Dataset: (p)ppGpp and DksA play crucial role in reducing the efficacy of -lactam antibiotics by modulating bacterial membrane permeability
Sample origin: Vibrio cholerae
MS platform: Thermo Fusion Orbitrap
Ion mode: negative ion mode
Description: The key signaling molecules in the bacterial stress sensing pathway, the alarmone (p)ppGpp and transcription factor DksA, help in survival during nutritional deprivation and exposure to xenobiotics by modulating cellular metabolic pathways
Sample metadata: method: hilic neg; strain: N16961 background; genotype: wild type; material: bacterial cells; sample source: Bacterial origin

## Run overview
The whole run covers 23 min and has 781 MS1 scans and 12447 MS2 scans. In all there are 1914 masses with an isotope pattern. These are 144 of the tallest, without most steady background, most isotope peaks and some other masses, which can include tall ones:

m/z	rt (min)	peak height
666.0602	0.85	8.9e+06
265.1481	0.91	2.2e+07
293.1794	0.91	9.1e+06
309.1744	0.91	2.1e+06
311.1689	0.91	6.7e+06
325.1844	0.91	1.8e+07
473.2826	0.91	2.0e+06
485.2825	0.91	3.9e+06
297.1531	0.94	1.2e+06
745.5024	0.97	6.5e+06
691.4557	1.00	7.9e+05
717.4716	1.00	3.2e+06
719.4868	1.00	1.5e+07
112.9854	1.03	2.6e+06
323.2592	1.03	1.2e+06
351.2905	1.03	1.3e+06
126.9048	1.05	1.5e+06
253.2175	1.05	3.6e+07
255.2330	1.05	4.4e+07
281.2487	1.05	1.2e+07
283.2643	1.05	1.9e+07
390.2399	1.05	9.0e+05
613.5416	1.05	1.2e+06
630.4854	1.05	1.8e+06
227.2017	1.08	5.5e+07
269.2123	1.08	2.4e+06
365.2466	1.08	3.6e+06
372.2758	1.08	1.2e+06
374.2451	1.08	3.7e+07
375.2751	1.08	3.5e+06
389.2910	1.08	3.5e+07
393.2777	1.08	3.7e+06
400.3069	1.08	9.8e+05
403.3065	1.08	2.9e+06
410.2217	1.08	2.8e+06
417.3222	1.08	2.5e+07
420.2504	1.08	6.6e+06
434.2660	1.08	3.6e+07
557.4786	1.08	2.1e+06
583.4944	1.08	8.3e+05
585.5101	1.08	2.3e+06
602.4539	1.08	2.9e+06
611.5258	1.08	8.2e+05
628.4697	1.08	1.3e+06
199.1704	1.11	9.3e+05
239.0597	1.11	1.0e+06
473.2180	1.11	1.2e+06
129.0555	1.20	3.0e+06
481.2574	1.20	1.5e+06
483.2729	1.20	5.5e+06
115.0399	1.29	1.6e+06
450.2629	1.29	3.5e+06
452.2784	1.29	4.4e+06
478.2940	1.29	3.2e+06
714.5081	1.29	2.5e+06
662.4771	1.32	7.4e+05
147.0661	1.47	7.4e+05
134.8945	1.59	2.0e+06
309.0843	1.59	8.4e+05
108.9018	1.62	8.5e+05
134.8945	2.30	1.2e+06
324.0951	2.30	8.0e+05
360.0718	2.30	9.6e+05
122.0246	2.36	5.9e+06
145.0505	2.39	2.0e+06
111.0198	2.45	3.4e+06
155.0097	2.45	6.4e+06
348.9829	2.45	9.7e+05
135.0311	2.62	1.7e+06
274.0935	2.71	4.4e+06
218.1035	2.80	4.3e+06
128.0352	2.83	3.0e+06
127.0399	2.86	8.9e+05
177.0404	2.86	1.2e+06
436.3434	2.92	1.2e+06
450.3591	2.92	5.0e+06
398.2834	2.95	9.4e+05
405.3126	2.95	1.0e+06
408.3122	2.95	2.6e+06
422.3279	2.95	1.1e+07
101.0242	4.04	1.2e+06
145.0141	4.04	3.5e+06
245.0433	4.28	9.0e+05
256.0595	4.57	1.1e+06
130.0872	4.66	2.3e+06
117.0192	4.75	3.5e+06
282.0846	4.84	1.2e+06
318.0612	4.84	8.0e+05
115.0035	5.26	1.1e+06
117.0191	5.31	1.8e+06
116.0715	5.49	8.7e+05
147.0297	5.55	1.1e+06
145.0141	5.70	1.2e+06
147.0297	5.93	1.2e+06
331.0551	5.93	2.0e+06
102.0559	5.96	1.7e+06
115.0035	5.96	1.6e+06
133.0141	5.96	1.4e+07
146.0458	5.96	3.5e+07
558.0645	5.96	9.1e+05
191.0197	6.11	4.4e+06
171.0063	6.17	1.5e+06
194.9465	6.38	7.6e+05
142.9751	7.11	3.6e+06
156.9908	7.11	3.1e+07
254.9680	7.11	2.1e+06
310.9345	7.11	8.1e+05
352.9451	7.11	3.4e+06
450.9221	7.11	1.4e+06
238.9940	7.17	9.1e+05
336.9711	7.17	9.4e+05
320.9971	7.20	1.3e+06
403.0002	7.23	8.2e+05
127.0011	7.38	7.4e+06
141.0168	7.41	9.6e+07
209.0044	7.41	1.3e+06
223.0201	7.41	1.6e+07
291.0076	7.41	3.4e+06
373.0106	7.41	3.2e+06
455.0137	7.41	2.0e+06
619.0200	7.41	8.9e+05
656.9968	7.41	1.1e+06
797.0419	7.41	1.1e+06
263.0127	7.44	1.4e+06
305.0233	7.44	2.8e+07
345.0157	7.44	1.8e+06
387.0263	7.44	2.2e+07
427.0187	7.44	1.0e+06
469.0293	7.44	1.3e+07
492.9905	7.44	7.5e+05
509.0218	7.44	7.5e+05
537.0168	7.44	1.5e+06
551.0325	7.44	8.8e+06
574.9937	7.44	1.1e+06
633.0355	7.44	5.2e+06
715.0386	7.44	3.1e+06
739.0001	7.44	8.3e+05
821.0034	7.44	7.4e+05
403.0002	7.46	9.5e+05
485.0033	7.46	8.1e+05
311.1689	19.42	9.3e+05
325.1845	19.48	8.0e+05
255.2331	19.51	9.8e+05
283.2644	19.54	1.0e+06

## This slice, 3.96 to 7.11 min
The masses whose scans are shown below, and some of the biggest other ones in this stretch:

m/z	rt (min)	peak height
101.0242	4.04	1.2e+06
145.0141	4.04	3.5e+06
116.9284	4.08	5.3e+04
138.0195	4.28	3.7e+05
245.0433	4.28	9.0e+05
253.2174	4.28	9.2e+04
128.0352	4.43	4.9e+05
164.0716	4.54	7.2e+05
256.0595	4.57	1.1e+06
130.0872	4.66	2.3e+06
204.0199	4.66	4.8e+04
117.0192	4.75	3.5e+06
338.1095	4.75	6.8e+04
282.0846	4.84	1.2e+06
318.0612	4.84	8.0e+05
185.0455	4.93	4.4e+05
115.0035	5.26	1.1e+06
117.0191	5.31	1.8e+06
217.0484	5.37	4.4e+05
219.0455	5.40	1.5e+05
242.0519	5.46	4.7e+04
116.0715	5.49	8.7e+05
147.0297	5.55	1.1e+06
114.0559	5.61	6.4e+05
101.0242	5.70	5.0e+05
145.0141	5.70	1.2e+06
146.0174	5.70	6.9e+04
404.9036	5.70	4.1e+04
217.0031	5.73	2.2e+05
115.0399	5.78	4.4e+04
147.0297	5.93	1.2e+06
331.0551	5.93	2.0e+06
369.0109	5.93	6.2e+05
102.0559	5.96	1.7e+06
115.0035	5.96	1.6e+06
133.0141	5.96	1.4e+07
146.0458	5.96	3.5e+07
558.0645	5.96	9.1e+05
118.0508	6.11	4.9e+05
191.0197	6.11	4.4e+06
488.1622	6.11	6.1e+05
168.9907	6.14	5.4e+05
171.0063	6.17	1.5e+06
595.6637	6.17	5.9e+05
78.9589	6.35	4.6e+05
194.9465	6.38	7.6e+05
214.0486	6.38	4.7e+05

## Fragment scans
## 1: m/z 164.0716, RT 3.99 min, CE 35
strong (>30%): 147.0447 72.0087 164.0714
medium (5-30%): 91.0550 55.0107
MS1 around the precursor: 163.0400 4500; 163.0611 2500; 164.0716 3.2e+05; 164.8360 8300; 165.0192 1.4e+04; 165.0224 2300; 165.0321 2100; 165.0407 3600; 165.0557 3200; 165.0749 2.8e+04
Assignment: Phenylalanine, NC(Cc1ccccc1)C(=O)O; C9H11NO2, [M-H]-. No standard was run. Likely class: Carboxylic acids and derivatives.
Peak assignments:
  72.0087: C2H2NO2- (C7H8 lost)
  91.0550: C7H7- (piece *Cc1ccccc1)
  147.0447: C9H7O2- (NH3 lost)
  164.0714: C9H10NO2- (precursor)
Possible structures for C9H11NO2 [M-H]- (probability):
  Phenylalanine, NC(Cc1ccccc1)C(=O)O 0.97
  none of these 0.03

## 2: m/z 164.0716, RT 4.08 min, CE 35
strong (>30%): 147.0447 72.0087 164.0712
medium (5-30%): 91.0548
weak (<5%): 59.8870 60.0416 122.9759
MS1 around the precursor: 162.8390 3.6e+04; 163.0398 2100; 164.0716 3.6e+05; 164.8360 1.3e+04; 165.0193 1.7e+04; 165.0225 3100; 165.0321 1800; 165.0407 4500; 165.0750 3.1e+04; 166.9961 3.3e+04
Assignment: Phenylalanine, NC(Cc1ccccc1)C(=O)O; C9H11NO2, [M-H]-. No standard was run.
Peak assignments:
  72.0087: C2H2NO2- (C7H8 lost)
  91.0548: C7H7- (piece *Cc1ccccc1)
  147.0447: C9H7O2- (NH3 lost)
  164.0712: C9H10NO2- (precursor)
Possible structures for C9H11NO2 [M-H]- (probability):
  Phenylalanine, NC(Cc1ccccc1)C(=O)O 0.97
  none of these 0.03

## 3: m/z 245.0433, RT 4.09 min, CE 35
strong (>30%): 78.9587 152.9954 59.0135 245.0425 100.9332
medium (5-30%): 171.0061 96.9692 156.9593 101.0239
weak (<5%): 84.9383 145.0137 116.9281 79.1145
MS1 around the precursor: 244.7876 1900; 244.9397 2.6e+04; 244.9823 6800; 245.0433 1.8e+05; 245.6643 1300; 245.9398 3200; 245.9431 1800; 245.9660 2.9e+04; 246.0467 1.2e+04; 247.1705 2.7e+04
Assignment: The ion is C6H14O8P-.
Peak assignments:
  59.0135: C2H3O2- (C4H11O6P lost)
  78.9587: O3P- (C6H14O5 lost)
  96.9692: H2O4P- (C6H12O4 lost)
  101.0239: C4H5O3-
  152.9954: C3H6O5P- (C3H8O3 lost)
  171.0061: C3H8O6P- (C3H6O2 lost)
  245.0425: C6H14O8P- (precursor)

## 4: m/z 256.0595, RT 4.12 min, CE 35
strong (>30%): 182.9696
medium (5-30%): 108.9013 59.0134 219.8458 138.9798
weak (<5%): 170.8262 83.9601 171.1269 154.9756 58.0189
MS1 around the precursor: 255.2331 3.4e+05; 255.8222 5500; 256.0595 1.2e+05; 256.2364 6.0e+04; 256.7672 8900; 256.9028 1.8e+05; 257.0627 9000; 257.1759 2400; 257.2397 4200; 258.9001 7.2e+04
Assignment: Ion C8H15ClNO6-, likely [M+Cl]- of C8H15NO6; structure open. This scan alone may not settle the call.
Peak assignments:
  59.0134: C2H3O2- (C6H12ClNO4 lost)
  138.9798: C3H4ClO4- (C5H11NO2 lost)
  154.9756: C3H4ClO5- (C5H11NO lost)
  182.9696: C4H4ClO6- (C4H11N lost)

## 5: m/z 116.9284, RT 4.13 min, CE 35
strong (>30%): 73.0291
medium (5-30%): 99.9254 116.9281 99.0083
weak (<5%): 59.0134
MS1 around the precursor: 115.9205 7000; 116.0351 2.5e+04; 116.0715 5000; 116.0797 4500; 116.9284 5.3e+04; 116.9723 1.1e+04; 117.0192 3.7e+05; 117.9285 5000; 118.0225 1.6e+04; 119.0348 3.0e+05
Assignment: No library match. Formula: undetermined. The spectrum may be mixed.

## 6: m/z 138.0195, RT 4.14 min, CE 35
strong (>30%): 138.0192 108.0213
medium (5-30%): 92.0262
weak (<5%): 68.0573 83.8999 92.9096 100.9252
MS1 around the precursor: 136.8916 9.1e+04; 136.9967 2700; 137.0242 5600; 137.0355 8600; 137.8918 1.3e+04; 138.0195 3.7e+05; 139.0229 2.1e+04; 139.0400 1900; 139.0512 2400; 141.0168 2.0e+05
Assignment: Tentatively 4-Nitrophenol, O=[N+]([O-])c1ccc(O)cc1 (C6H5NO3, [M-H]-).

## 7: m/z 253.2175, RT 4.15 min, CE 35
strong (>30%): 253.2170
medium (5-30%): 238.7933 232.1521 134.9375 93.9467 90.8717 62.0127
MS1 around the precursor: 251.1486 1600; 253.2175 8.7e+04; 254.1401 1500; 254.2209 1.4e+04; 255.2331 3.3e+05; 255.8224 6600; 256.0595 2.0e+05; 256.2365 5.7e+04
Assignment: Best ion formula, uncertain: C16H29O2-.

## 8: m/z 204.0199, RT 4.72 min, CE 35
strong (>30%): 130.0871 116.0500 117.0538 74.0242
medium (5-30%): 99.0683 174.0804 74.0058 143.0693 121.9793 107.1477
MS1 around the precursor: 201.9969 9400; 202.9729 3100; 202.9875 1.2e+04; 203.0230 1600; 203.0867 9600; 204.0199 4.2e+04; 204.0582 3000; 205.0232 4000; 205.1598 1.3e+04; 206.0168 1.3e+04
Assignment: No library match. Formula: undetermined.

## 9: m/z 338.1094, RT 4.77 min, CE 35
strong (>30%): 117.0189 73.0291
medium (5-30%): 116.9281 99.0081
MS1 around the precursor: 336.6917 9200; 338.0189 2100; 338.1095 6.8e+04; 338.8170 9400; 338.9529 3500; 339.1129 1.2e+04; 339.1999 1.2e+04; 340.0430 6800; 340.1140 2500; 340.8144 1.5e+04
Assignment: Best ion formula, uncertain: C12H20NO10-.
Peak assignments:
  73.0291: C3H5O2-
  99.0081: C4H3O3-
  117.0189: C4H5O4-

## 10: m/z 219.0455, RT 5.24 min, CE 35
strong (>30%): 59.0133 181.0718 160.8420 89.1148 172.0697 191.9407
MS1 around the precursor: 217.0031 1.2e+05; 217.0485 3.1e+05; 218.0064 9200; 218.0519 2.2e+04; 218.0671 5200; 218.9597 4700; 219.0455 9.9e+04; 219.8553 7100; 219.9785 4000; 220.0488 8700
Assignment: The ion is C6H14ClO6-. What was isolated is the M+2 isotope of that ion.

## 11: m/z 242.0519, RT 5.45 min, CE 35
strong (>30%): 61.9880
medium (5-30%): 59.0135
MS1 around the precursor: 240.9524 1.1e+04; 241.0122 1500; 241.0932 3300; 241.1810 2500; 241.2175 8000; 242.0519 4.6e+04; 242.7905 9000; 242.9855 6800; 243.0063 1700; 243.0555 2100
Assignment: The ion is C6H12NO9-.
Peak assignments:
  59.0135: C2H3O2- (C4H9NO7 lost)

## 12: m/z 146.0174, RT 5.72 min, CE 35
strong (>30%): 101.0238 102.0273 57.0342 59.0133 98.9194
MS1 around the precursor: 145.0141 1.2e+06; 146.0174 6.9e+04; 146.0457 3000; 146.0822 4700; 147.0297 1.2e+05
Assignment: Ion C5H5O5-, likely [M-H]- of C5H6O5; structure open. What was isolated is the M+1 isotope of that ion.

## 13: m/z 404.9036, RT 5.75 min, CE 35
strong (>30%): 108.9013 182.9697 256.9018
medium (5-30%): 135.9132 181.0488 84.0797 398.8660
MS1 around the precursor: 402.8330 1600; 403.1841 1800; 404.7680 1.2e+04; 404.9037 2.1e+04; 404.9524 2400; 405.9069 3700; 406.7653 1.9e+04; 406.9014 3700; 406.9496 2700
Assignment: Reads as inorganic or metal-containing ion.

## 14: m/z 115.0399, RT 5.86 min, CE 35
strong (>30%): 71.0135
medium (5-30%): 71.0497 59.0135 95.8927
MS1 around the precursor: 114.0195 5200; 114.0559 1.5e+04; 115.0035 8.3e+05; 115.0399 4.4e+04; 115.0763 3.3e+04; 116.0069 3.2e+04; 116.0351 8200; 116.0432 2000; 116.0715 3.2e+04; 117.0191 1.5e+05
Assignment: Ion C5H7O3-, likely [M-H]- of C5H8O3; structure open.
Peak assignments:
  59.0135: C2H3O2- (C3H4O lost)
  71.0135: C3H3O2- (C2H4O lost)
  71.0497: C4H7O- (CO2 lost)
Possible structures for C5H8O3 [M-H]- (probability):
  3-ethenoxypropanoic acid, C=COCCC(=O)O 0.09
  3-hydroxycyclobutane-1-carboxylic acid, O=C(O)C1CC(O)C1 0.05
  4-methyloxetane-2-carboxylic acid, CC1CC(C(=O)O)O1 0.04
  3-hydroxy-2-methylidenebutanoic acid, C=C(C(=O)O)C(C)O 0.03
  none of these 0.79

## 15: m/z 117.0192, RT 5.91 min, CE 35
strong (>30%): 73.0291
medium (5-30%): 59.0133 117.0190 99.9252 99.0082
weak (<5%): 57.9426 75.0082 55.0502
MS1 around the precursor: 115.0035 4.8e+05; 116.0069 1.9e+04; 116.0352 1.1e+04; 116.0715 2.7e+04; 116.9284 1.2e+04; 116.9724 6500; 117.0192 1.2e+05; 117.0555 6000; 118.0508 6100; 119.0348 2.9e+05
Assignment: The ion is C4H5O4-.
Peak assignments:
  59.0133: C2H3O2- (C2H2O2 lost)
  73.0291: C3H5O2- (CO2 lost)
  75.0082: C2H3O3- (C2H2O lost)
  99.0082: C4H3O3- (H2O lost)
  117.0190: C4H5O4- (precursor)

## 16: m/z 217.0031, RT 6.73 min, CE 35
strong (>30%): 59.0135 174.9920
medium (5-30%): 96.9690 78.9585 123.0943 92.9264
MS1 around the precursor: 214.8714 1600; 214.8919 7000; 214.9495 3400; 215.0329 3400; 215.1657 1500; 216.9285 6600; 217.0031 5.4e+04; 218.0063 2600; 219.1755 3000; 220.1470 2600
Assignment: Reads as inorganic or metal-containing ion. This scan alone may not settle the call.

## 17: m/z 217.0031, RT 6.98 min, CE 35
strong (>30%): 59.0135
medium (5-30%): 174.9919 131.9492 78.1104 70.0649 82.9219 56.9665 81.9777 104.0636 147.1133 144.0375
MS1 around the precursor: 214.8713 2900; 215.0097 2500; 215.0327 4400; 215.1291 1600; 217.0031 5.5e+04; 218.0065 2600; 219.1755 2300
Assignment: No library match. Formula candidates: C4H11O6P2- 0.17. Precursor loses C2H2O to 174.9919.

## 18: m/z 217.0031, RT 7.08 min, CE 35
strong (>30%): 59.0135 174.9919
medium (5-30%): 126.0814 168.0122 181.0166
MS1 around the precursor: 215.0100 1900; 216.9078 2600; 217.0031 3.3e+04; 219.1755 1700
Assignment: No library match. Formula: undetermined. Precursor loses C2H2O to 174.9919.

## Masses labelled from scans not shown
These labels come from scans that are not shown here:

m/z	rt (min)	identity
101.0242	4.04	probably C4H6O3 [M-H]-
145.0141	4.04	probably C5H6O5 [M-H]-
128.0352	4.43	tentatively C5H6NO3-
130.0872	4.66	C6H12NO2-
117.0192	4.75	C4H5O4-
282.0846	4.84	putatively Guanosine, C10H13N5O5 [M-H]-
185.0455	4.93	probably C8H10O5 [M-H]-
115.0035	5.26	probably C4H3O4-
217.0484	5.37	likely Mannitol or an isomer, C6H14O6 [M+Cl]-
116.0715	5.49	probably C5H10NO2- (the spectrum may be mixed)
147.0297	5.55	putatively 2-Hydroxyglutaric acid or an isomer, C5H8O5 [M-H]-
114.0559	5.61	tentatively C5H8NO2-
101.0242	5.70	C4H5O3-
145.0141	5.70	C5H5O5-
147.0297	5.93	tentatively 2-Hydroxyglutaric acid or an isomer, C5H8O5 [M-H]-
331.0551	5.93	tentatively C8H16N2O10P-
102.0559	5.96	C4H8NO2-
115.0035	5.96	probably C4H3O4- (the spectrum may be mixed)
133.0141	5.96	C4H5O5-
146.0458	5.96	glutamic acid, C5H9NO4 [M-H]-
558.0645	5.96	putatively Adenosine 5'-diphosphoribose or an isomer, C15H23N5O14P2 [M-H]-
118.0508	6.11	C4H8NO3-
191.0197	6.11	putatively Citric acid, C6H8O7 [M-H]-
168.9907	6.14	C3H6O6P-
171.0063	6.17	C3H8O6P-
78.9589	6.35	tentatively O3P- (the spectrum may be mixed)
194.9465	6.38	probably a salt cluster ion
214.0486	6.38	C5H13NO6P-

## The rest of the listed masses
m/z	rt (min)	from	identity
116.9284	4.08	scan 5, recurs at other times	unlabelled (perhaps background, or a peak's tail)
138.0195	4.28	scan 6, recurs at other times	tentatively 4-Nitrophenol, C6H5NO3 [M-H]-, usually a lab contaminant (perhaps background, or a peak's tail)
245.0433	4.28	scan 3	C6H14O8P-
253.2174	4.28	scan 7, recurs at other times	tentatively C16H29O2- (perhaps background, or a peak's tail)
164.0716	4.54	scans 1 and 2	Phenylalanine, C9H11NO2 [M-H]-
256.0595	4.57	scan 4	probably C8H15NO6 [M+Cl]-
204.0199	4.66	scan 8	unlabelled
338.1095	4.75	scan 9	tentatively C12H20NO10-
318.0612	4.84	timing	probably [M+Cl]- of the molecule that gives 282.0846 (putatively Guanosine)
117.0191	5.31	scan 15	C4H5O4-
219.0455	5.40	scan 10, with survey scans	probably an isotope peak of 217.0484
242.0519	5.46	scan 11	C6H12NO9-
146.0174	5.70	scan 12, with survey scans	probably an isotope peak of 145.0141
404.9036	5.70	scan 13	probably an inorganic or metal-containing ion
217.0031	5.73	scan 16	probably an inorganic or metal-containing ion
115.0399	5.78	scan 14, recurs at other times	probably C5H8O3 [M-H]- (perhaps background, or a peak's tail)
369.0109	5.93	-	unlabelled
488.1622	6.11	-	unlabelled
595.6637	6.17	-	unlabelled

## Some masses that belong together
- At 4.84 min, 2 masses probably come from one molecule, putatively Guanosine (C10H13N5O5): 282.0846 [M-H]- and 318.0612 [M+Cl]-.